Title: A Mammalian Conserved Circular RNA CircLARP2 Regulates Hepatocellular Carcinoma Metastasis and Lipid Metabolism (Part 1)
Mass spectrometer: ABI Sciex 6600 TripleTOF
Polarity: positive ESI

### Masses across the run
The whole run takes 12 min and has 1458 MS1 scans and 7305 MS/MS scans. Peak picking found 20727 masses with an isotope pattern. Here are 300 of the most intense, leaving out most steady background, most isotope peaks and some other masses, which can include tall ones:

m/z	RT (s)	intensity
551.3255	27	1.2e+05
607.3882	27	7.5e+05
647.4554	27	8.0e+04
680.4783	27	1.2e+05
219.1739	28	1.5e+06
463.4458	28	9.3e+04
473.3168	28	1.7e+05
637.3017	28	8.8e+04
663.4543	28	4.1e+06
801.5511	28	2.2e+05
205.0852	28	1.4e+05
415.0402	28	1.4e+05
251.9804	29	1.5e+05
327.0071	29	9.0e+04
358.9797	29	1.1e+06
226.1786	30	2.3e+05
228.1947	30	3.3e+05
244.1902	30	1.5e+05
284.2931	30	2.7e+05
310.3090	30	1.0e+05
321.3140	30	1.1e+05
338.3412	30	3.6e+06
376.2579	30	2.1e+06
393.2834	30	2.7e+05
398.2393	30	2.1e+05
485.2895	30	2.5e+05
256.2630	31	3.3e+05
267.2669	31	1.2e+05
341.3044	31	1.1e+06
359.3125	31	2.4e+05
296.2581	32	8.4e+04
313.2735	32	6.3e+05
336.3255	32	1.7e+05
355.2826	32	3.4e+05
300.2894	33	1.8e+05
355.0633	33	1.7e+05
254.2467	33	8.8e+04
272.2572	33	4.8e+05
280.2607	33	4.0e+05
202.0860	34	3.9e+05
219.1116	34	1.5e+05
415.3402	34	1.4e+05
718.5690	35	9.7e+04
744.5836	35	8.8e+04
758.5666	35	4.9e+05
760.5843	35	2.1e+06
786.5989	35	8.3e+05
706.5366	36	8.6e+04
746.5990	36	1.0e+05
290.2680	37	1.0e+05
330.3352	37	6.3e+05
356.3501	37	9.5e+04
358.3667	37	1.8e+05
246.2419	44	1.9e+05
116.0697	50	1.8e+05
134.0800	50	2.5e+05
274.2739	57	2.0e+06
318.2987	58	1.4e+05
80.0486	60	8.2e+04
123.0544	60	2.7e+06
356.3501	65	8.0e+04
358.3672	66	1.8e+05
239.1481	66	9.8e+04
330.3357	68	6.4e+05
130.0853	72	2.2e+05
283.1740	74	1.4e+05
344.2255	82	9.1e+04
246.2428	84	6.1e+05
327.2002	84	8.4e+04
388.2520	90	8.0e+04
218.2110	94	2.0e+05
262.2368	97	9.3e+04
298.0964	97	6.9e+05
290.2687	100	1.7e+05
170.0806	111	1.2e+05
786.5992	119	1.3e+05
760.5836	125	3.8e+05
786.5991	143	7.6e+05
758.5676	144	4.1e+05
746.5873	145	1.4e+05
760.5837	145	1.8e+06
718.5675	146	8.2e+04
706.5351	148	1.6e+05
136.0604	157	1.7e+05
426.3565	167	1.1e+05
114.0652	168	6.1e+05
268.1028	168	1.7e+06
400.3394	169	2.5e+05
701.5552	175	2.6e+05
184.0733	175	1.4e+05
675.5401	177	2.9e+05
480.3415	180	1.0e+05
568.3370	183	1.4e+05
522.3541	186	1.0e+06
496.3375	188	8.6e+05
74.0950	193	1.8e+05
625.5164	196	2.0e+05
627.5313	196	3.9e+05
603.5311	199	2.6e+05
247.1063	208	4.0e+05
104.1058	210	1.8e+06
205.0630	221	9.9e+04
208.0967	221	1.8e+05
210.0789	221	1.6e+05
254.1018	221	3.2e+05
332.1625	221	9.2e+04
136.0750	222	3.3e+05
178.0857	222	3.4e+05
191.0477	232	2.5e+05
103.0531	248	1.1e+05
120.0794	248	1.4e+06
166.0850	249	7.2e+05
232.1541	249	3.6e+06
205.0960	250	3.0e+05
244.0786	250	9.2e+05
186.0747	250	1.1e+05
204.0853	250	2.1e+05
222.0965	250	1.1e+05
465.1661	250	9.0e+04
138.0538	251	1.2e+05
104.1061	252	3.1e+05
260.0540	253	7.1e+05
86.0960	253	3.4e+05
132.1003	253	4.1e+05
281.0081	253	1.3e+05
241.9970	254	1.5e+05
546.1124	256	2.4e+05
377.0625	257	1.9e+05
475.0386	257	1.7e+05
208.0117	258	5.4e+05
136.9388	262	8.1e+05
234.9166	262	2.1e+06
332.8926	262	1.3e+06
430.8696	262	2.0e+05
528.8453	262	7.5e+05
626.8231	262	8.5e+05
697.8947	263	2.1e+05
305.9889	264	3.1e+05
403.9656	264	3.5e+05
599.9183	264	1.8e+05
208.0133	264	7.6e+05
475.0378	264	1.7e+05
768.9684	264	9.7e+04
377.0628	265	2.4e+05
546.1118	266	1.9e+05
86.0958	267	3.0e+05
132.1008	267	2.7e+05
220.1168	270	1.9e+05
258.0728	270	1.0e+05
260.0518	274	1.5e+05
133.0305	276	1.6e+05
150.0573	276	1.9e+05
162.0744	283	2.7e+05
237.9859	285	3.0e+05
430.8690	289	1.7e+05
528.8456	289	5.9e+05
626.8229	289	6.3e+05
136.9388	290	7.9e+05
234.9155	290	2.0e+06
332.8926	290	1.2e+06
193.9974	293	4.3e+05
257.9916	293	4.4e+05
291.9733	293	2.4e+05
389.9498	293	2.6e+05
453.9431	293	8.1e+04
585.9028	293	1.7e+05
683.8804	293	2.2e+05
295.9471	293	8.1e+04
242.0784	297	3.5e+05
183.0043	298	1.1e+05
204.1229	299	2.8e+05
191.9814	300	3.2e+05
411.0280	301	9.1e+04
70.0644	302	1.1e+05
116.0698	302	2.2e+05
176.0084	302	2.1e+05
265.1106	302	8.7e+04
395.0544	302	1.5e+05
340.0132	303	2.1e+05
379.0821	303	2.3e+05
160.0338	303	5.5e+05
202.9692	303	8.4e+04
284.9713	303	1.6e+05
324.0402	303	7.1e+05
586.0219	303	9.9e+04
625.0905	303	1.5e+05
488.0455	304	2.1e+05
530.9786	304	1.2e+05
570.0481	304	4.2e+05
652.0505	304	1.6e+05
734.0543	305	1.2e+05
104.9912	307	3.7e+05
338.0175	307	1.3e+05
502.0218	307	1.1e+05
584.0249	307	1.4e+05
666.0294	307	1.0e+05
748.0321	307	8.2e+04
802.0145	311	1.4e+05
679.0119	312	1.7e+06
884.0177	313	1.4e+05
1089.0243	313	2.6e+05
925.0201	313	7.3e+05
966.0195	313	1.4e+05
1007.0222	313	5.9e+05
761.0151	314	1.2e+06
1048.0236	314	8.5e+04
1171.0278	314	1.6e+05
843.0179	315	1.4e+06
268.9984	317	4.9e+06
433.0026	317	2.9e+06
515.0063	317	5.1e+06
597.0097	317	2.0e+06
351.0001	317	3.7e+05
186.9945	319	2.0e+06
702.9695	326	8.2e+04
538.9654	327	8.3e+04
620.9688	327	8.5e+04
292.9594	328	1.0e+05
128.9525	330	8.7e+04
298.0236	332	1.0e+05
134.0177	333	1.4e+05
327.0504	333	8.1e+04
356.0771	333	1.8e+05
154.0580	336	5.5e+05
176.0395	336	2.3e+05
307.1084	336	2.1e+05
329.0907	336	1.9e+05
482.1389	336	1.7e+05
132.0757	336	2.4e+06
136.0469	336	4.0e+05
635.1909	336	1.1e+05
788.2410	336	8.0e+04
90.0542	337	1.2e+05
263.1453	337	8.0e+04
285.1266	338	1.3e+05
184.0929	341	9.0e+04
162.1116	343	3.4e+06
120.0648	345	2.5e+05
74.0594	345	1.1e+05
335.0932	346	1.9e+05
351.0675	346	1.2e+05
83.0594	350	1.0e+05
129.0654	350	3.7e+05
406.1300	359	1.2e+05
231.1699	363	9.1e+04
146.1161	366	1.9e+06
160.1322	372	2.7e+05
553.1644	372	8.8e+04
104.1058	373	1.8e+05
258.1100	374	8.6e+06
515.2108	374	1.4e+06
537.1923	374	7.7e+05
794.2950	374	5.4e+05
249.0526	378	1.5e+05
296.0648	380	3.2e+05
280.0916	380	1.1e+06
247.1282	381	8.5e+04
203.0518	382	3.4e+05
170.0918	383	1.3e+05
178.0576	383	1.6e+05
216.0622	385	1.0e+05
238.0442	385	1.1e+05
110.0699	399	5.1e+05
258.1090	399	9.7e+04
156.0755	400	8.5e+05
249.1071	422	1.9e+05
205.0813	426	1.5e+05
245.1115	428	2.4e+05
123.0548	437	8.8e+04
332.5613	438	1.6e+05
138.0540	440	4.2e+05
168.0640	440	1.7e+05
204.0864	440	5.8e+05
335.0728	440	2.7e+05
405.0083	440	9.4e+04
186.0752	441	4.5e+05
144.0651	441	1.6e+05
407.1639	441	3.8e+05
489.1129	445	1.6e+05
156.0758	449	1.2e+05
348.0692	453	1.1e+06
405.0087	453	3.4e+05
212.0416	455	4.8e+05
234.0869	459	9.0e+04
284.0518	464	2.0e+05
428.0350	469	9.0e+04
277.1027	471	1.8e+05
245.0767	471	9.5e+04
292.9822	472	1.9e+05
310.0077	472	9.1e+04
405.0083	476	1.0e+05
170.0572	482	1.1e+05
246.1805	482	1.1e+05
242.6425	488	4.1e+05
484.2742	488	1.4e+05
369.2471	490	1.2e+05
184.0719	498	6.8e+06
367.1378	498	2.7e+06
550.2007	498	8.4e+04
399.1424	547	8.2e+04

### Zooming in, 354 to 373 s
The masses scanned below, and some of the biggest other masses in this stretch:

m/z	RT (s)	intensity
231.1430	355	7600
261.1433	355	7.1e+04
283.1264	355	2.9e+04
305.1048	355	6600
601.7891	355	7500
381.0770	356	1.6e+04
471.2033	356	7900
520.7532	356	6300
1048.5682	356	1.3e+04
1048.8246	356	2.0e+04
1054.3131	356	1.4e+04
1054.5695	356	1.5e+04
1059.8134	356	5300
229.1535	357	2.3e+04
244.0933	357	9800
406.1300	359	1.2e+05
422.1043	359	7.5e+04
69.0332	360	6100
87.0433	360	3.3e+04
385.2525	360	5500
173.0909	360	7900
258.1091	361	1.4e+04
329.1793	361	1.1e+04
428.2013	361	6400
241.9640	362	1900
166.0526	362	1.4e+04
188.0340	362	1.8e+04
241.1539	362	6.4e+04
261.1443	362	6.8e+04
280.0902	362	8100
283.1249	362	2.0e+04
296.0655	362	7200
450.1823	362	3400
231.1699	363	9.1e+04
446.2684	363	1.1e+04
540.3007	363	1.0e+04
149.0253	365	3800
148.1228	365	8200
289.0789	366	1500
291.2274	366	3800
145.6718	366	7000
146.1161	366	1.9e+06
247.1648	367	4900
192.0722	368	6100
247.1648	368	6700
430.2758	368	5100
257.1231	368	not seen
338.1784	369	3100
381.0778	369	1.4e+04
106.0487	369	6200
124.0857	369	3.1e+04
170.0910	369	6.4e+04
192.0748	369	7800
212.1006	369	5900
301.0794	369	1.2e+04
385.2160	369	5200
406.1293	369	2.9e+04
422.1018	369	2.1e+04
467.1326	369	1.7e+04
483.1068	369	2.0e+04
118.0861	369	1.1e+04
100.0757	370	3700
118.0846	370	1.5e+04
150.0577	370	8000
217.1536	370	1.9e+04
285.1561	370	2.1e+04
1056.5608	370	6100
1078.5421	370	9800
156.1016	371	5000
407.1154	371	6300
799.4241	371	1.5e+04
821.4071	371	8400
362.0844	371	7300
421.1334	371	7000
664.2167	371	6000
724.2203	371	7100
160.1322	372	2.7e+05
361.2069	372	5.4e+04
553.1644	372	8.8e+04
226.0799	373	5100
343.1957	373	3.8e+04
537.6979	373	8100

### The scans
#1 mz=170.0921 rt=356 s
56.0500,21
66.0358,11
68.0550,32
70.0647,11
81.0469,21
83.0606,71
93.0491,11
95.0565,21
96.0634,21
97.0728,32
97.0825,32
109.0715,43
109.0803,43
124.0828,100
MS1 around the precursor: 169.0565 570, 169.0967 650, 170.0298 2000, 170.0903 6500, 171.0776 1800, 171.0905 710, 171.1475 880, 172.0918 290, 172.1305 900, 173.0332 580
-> Ion formula C7H12N3O2+; adduct and structure open. This ion alone may not settle the call. Some main peaks are unassigned, so the spectrum may be mixed.

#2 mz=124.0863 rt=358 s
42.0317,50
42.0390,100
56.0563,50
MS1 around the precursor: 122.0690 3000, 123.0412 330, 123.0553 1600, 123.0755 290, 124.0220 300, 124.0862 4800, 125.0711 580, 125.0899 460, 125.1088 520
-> Ion formula C6H10N3+; adduct and structure open. A better scan would help confirm this. Some main peaks are unassigned, so the spectrum may be mixed.

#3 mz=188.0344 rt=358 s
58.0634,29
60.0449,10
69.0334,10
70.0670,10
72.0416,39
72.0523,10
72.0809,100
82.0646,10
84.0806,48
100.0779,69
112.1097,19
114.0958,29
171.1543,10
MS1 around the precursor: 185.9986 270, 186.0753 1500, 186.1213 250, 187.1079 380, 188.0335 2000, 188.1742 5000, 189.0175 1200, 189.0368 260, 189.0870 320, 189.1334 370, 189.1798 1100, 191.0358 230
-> Ion formula C5H11NNaO3S+; adduct and structure open. This ion alone may not settle the call. The spectrum may be mixed.

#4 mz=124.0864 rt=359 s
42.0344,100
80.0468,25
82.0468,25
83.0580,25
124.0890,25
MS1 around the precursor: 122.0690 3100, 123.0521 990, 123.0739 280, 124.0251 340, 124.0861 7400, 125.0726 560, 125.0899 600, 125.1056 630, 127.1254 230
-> Best ion formula, uncertain: C6H10N3+. Class: Organonitrogen compounds. Possibly formed in the source.
Assigned peaks:
- 42.0344 = C2H4N+ (C4H6N2 lost)

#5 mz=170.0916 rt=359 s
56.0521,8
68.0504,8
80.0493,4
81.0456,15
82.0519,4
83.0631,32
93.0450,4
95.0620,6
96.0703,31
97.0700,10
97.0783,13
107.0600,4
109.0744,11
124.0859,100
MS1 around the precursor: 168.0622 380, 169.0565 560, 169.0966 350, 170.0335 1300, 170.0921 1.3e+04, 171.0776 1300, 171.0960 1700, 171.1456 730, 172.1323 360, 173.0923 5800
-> [M+H]+, C7H11N3O2, Cn1cnc(CC(N)C(=O)O)c1, 1-Methyl-L-histidine [level 2] The spectrum does not separate it from 3-methylhistidine (Cn1cncc1CC(N)C(=O)O). (Carboxylic acids and derivatives).
Assigned peaks:
- 68.0504 = C4H6N+
- 80.0493 = C5H6N+ (C2H6N2O2 lost)
- 81.0456 = C4H5N2+ (C3H7NO2 lost)
- 93.0450 = C5H5N2+ (C2H7NO2 lost)
- 107.0600 = C6H7N2+ (CH5NO2 lost)
- 109.0744 = C6H9N2+ (CH3NO2 lost)
- 124.0859 = C6H10N3+ (CH2O2 lost)

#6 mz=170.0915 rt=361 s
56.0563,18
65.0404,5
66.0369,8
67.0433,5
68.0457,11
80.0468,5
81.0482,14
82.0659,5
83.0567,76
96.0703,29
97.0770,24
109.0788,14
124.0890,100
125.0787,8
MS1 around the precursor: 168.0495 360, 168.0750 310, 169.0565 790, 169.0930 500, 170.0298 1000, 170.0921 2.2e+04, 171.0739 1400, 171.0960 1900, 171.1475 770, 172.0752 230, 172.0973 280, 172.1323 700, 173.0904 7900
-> Best ion formula, uncertain: C7H12N3O2+. This ion alone may not settle the call. Some main peaks are unassigned, so the spectrum may be mixed.

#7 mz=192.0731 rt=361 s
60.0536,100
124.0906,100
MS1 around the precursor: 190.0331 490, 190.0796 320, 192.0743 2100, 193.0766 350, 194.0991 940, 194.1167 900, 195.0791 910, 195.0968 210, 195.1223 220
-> Ion formula C7H11N3NaO2+; adduct and structure open. This ion alone may not settle the call. Some main peaks are unassigned, so the spectrum may be mixed.

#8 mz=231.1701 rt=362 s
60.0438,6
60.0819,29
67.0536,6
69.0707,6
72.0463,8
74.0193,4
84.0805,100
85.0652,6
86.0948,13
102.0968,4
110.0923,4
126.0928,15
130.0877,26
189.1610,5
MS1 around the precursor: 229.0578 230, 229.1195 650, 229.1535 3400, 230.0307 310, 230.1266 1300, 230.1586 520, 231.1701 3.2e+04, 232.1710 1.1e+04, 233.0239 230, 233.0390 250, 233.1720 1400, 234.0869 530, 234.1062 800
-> Small ions: 84.0805 C5H10N+, 69.0707 C5H9+, 60.0819 C3H10N+, 60.0438 C2H6NO+.

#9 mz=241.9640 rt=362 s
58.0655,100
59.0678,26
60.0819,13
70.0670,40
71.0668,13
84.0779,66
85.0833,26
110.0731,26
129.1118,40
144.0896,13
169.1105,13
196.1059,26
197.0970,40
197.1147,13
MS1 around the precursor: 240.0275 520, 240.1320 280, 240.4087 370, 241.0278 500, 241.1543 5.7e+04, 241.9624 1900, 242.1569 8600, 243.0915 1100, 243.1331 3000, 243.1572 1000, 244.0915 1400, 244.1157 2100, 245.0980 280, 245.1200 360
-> Not annotated. The spectrum may be mixed.

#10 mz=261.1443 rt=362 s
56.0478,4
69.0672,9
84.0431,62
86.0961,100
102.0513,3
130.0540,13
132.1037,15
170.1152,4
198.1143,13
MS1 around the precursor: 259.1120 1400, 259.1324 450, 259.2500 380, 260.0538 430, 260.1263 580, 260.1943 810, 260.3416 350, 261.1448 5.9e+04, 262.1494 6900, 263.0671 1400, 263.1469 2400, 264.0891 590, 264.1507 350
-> Likely gamma-Glutamylleucine, CC(C)CC(NC(=O)CCC(N)C(=O)O)C(=O)O or a close isomer (C11H20N2O5, [M+H]+). Class: Carboxylic acids and derivatives. A better scan would help confirm this.
Chance of each structure for C11H20N2O5 [M+H]+:
- gamma-Glutamylleucine, CC(C)CC(NC(=O)CCC(N)C(=O)O)C(=O)O (43%)
- gamma-Glu-Ile, CCC(C)C(NC(=O)CCC(N)C(=O)O)C(=O)O (4%)
- CC(C)CC(NC(CCC(N)=O)C(=O)O)C(=O)O (3%)
- Glu-Leu, CC(C)CC(NC(=O)C(N)CCC(=O)O)C(=O)O (3%)
- something else (47%)
Assigned peaks:
- 84.0431 = C4H6NO+
- 86.0961 = C5H12N+

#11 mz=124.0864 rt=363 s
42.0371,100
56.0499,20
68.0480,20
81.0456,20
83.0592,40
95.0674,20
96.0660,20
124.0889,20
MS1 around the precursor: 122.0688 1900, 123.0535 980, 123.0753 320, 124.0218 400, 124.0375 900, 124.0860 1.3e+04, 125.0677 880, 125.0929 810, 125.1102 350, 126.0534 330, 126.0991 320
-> Elutes with scan 5, which has this ion among its fragments, so it may be a piece broken off in the ion source. From this scan alone: Ion formula C6H10N3+; adduct and structure open. Possibly formed in the source. Some main peaks are unassigned, so the spectrum may be mixed.

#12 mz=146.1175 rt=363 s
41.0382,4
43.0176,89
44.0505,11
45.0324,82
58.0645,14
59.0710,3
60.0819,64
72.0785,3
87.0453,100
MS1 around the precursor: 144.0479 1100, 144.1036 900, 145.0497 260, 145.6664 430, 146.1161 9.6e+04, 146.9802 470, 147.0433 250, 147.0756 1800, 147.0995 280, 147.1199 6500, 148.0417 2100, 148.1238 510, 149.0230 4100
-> Deoxycarnitine, C7H15NO2, [M+H]+, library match (level 2). SMILES O=C([O-])CCC[N+](C)(C)C. (Fatty Acyls).
Assigned peaks:
- 41.0382 = C3H5+
- 43.0176 = C2H3O+
- 44.0505 = C2H6N+
- 45.0324 = C2H5O+
- 58.0645 = C3H8N+ dimethyliminium
- 60.0819 = C3H10N+ protonated trimethylamine
- 87.0453 = C4H7O2+ (C3H9N lost)

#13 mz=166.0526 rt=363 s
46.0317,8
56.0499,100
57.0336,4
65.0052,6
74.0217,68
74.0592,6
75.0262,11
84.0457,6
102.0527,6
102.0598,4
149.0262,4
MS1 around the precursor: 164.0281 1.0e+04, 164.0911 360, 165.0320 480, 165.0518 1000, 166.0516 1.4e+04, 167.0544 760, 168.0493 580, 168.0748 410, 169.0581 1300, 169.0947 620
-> Best ion formula, uncertain: C5H12NO3S+. This ion alone may not settle the call.
Assigned peaks:
- 56.0499 = C3H6N+
- 57.0336 = C3H5O+
- 65.0052 = CH5OS+
- 74.0592 = C3H8NO+ (C2H4O2S lost)
- 149.0262 = C5H9O3S+ (NH3 lost)

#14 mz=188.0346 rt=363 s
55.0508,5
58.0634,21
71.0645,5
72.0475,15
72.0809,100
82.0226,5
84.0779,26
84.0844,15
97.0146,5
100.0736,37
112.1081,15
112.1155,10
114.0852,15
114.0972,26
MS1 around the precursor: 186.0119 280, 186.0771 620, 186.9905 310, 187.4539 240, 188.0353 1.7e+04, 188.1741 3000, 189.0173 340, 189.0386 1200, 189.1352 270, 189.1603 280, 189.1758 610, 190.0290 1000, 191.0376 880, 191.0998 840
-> Ion formula C5H11NNaO3S+; adduct and structure open. This ion alone may not settle the call. Some main peaks are unassigned, so the spectrum may be mixed.

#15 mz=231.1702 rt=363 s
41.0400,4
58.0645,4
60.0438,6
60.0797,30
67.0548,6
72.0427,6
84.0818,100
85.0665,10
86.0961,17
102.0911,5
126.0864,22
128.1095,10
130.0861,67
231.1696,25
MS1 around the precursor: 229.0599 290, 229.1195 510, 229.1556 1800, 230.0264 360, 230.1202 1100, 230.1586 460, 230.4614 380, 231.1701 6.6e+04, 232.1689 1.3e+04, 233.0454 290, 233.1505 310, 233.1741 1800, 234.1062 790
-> [M]+ of C11H23N2O3, probably (5-acetamido-5-carboxypentyl)-trimethylazanium, CC(=O)NC(CCCC[N+](C)(C)C)C(=O)O. Class: Carboxylic acids and derivatives.
Chance of each structure for C11H23N2O3 [M]+:
- (5-acetamido-5-carboxypentyl)-trimethylazanium, CC(=O)NC(CCCC[N+](C)(C)C)C(=O)O (74%)
- something else (26%)
Assigned peaks:
- 58.0645 = C3H8N+ dimethyliminium
- 60.0438 = C2H6NO+
- 60.0797 = C3H10N+ protonated trimethylamine
- 67.0548 = C5H7+
- 84.0818 = C5H10N+
- 86.0961 = C5H12N+
- 102.0911 = C5H12NO+
- 130.0861 = C6H12NO2+
- 231.1696 = C11H23N2O3+ (precursor)

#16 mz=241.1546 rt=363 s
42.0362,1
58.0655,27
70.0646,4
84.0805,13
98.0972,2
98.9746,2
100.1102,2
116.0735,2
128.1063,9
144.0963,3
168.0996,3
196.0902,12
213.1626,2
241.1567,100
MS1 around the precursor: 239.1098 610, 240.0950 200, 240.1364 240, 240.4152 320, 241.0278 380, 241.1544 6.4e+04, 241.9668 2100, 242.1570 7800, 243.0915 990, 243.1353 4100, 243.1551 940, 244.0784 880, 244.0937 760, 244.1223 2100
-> Small ions: 98.0972 C6H12N+, 84.0805 C5H10N+, 70.0646 C4H8N+, 58.0655 C3H8N+.

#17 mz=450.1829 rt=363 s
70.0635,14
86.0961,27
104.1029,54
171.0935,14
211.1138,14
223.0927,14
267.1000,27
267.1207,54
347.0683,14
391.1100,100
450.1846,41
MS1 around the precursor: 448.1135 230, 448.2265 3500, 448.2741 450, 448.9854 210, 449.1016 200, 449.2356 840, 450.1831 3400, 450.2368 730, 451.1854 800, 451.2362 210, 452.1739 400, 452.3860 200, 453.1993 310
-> A weak lead: LPC 9:1;O2, C17H34NO9P, [M+Na]+.
Assigned peaks:
- 86.0961 = C5H12N+
- 223.0927 = C10H16NaO4+
- 391.1100 = C14H25NaO9P+ (C3H9N lost)
- 450.1846 = C17H34NNaO9P+ (precursor)

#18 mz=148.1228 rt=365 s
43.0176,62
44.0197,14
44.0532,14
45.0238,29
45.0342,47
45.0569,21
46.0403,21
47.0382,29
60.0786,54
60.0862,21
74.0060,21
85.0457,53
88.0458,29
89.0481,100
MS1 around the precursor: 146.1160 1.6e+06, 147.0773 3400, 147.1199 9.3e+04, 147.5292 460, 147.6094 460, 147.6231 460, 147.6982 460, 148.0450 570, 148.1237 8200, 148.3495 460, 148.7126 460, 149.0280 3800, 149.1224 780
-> Unknown. The spectrum may be mixed.

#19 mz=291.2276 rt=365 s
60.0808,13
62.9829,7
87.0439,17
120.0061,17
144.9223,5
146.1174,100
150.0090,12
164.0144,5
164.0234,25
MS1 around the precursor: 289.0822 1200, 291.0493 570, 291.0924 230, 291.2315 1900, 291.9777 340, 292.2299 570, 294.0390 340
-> Possibly a dimer of the ion at 146.1174. Small ions: 87.0439 C4H7O2+, 60.0808 C3H10N+. Tentative formulas, best first: C14H31N2O4+ 0.17.

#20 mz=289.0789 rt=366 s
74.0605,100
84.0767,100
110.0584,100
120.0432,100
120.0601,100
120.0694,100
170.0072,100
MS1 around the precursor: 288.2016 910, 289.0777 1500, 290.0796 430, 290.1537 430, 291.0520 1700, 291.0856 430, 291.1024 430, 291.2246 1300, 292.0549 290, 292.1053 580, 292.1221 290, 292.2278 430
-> [M+Na]+ of C12H14N2O5; best candidate, uncertain: Aminobenzoyl-glutamate, Nc1ccc(C(=O)NC(CCC(=O)O)C(=O)O)cc1.
Chance of each structure for C12H14N2O5 [M+Na]+:
- Aminobenzoyl-glutamate, Nc1ccc(C(=O)NC(CCC(=O)O)C(=O)O)cc1 (64%)
- something else (36%)
Assigned peaks:
- 74.0605 = C3H8NO+

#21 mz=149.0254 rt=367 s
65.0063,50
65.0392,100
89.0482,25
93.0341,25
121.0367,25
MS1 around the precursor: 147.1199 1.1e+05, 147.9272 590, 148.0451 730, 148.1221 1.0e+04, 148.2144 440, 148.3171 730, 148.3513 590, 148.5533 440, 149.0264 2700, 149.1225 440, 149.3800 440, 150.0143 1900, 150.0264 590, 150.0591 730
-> No confident match or formula. The spectrum may be mixed.

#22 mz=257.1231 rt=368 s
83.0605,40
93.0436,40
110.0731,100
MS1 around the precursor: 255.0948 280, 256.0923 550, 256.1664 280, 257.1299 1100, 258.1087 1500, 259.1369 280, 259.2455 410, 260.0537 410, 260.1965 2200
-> Ion C10H17N4O4+, likely [M+H]+ of C10H16N4O4; structure open. Class: Carboxylic acids and derivatives.
Chance of each structure for C10H16N4O4 [M+H]+:
- Histidylthreonine, CC(O)C(NC(=O)C(N)Cc1c[nH]cn1)C(=O)O (42%)
- Thr-His, CC(O)C(N)C(=O)NC(Cc1cnc[nH]1)C(=O)O (7%)
- something else (51%)
Assigned peaks:
- 83.0605 = C4H7N2+
- 93.0436 = C5H5N2+

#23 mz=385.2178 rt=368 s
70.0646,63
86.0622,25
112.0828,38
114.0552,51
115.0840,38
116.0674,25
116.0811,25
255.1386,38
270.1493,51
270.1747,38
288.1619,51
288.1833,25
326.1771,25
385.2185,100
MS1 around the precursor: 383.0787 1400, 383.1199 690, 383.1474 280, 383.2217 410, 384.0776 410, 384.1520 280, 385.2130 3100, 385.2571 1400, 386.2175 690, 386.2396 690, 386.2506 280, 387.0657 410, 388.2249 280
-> Small ions: 114.0552 C5H8NO2+, 70.0646 C4H8N+.

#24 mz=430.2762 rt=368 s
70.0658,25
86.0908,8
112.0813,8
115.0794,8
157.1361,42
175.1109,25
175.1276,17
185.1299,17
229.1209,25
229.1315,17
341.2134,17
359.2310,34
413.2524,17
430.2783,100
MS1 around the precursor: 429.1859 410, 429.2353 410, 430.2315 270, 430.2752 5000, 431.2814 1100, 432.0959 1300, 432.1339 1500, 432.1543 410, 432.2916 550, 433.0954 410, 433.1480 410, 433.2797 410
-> Losses from the precursor: NH3 to 413.2524. Small ions: 70.0658 C4H8N+.

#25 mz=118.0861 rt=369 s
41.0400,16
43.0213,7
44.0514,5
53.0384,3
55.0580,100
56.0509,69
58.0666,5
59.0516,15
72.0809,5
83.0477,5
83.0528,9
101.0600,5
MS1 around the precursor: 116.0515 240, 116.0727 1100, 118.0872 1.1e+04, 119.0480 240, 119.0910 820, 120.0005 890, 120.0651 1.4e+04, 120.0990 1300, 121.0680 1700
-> Ion formula C5H12NO2+; adduct and structure open. A better scan would help confirm this. Some main peaks are unassigned, so the spectrum may be mixed.

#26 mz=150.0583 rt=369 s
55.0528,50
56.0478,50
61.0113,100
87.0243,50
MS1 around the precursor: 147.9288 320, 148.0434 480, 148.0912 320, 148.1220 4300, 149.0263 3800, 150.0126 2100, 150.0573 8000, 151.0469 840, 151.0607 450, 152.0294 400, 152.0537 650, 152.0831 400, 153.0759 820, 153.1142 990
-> Ion formula C5H12NO2S+; adduct and structure open. Class: Carboxylic acids and derivatives.
Assigned peaks:
- 55.0528 = C4H7+ (CH5NO2S lost)
- 61.0113 = C2H5S+ (C3H7NO2 lost)

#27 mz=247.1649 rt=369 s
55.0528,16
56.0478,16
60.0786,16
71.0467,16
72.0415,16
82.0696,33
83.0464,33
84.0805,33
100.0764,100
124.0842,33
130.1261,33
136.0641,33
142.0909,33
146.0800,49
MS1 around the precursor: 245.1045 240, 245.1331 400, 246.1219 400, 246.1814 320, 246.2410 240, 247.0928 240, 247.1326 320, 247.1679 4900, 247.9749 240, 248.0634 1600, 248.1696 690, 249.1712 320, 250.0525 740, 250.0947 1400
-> Best ion formula, uncertain: C11H23N2O4+. A better scan would help confirm this.

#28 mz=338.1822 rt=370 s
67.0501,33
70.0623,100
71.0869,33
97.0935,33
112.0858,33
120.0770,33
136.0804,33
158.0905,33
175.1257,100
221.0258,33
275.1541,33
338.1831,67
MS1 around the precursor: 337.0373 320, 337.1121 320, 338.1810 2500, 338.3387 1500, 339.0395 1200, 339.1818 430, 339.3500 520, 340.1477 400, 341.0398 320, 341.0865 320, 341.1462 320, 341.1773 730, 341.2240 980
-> Best ion formula, uncertain: C15H24N5O4+.

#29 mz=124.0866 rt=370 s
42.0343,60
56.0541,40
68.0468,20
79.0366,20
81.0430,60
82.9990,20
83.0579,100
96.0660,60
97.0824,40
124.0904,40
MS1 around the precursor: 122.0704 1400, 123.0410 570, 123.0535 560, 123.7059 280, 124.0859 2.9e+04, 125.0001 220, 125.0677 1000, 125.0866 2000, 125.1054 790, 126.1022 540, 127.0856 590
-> Elutes with scan 5, which has this ion among its fragments, so it may be a piece formed before the scan. Going by this scan only: Ion formula C6H10N3+; adduct and structure open. A better scan would help confirm this. Some main peaks are unassigned, so the spectrum may be mixed.

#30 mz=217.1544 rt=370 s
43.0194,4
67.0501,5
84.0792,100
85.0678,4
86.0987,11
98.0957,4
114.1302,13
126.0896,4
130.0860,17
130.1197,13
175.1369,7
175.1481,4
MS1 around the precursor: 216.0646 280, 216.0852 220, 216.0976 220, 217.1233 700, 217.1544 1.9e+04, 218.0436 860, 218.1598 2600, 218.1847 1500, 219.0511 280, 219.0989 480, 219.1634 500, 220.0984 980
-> Best ion formula, uncertain: C10H21N2O3+. The call may need more than this one scan.
Chance of each structure for C10H20N2O3 [M+H]+:
- N2-acetyl,N6,N6-dimethyllysine, CC(=O)NC(CCCCN(C)C)C(=O)O (50%)
- something else (50%)
Assigned peaks:
- 84.0792 = C5H10N+
- 98.0957 = C6H12N+
- 130.0860 = C6H12NO2+ (C4H9NO lost)

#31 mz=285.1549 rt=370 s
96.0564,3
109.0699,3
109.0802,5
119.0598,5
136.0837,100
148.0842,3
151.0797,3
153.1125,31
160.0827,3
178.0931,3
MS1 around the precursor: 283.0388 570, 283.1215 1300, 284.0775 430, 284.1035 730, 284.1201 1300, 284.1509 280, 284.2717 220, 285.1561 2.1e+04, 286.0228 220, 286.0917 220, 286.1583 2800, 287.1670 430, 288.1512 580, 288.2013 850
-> Losses from the precursor: C5H8O4 to 153.1125. Tentative formulas, best first: C12H21N4O4+ 0.33.

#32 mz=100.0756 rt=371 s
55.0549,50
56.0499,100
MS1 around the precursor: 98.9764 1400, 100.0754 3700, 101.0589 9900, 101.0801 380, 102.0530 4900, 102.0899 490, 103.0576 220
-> Ion formula C5H10NO+; adduct and structure open.
Assigned peaks:
- 55.0549 = C4H7+ (CH3NO lost)
- 56.0499 = C3H6N+ (C2H4O lost)

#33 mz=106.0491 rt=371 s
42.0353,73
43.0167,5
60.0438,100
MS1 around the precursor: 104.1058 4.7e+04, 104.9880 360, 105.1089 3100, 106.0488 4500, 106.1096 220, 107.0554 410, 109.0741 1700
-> [M+H]+ of C3H7NO3, probably SERINE, NC(CO)C(=O)O. Class: Carboxylic acids and derivatives.
Chance of each structure for C3H7NO3 [M+H]+:
- SERINE, NC(CO)C(=O)O (78%)
- something else (22%)
Assigned peaks:
- 43.0167 = C2H3O+ (CH5NO2 lost)
- 60.0438 = C2H6NO+ (CH2O2 lost)

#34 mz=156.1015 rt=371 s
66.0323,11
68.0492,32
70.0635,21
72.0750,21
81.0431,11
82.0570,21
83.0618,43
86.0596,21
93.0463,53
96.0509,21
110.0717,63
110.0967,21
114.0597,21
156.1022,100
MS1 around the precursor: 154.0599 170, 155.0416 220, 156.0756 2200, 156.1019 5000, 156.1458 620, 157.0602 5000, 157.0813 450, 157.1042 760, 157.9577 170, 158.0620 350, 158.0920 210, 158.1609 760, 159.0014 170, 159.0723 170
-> Best ion formula, uncertain: C8H14NO2+. The call may need more than this one scan. Some main peaks are unassigned, so the spectrum may be mixed.

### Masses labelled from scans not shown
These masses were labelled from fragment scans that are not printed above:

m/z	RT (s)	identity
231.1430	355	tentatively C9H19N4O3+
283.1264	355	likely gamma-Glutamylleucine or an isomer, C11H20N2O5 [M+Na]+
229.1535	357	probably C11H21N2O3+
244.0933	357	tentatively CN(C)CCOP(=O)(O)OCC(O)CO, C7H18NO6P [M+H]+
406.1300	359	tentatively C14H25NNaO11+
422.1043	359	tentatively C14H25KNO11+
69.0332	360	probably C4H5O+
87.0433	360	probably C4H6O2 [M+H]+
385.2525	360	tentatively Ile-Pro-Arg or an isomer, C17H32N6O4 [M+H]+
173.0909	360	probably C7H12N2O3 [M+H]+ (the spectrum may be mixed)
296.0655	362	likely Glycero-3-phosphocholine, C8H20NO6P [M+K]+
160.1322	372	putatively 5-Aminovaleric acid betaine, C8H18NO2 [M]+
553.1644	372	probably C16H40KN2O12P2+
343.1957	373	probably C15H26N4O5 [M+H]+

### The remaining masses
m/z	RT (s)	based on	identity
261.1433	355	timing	probably [M+H]+ of the molecule that gives 283.1264 (likely gamma-Glutamylleucine or an isomer)
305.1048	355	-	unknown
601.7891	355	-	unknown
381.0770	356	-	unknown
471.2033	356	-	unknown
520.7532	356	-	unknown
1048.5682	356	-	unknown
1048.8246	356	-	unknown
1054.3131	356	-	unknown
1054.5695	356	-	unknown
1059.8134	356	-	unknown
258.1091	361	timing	probably [M+H]+ of the molecule that gives 296.0655 (likely Glycero-3-phosphocholine)
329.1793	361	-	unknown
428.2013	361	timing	probably [M+H]+ of the molecule that gives 450.1823 (tentatively LPC 9:1;O2)
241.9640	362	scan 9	unknown
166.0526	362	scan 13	tentatively C5H12NO3S+
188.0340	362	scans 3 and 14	probably C5H11NNaO3S+ (the spectrum may be mixed)
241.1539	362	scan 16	unknown
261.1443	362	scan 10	likely gamma-Glutamylleucine or an isomer, C11H20N2O5 [M+H]+
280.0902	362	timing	probably [M+Na]+ of the molecule that gives 296.0655 (likely Glycero-3-phosphocholine)
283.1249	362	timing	probably [M+Na]+ of the molecule that gives 261.1443 (likely gamma-Glutamylleucine or an isomer)
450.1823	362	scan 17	tentatively LPC 9:1;O2, C17H34NO9P [M+Na]+
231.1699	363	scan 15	likely (5-acetamido-5-carboxypentyl)-trimethylazanium, C11H23N2O3 [M]+
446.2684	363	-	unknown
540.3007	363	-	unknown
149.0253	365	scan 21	unknown
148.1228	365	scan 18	unknown
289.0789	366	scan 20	tentatively Aminobenzoyl-glutamate, C12H14N2O5 [M+Na]+
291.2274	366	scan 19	unknown
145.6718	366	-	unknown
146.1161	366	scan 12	putatively Deoxycarnitine, C7H15NO2 [M+H]+
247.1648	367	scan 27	tentatively C11H23N2O4+
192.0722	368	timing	probably [M+Na]+ of the molecule that gives 170.0910 (putatively 1-Methyl-L-histidine or an isomer)
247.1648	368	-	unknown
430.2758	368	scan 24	unknown
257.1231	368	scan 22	probably C10H16N4O4 [M+H]+ (not in the survey scan, so doubtful)
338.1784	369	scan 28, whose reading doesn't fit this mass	unknown
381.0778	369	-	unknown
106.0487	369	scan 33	likely SERINE, C3H7NO3 [M+H]+
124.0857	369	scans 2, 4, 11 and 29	probably C6H10N3+ (the spectrum may be mixed)
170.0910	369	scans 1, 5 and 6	putatively 1-Methyl-L-histidine or an isomer, C7H11N3O2 [M+H]+
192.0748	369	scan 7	probably C7H11N3NaO2+ (the spectrum may be mixed)
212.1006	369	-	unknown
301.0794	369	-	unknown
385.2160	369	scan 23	unknown
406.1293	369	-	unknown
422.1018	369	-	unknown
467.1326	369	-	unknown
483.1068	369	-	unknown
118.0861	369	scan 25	probably C5H12NO2+ (the spectrum may be mixed)
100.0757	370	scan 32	C5H10NO+
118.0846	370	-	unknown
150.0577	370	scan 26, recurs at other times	C5H12NO2S+ (perhaps background, or a peak's tail)
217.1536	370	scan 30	tentatively C10H21N2O3+
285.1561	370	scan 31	unknown
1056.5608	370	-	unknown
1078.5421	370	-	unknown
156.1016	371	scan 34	tentatively C8H14NO2+ (the spectrum may be mixed)
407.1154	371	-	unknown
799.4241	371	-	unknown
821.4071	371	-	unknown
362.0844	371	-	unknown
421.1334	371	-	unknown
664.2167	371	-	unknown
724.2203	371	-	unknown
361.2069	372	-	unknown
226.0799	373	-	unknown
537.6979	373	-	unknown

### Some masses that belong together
- At 355 s, 2 masses probably come from one molecule, likely gamma-Glutamylleucine or an isomer (C11H20N2O5): 283.1264 [M+Na]+ and 261.1433 [M+H]+.
- At 362 s, 2 masses probably come from one molecule, likely gamma-Glutamylleucine or an isomer (C11H20N2O5): 261.1443 [M+H]+ and 283.1249 [M+Na]+.
- At 362 s, 3 masses probably come from one molecule, likely Glycero-3-phosphocholine (C8H20NO6P): 296.0655 [M+K]+, 258.1091 [M+H]+ and 280.0902 [M+Na]+.
- At 362 s, 2 masses probably come from one molecule, tentatively LPC 9:1;O2 (C17H34NO9P): 450.1823 [M+Na]+ and 428.2013 [M+H]+.
- At 369 s, 2 masses probably come from one molecule, putatively 1-Methyl-L-histidine or an isomer (C7H11N3O2): 170.0910 [M+H]+ and 192.0722 [M+Na]+.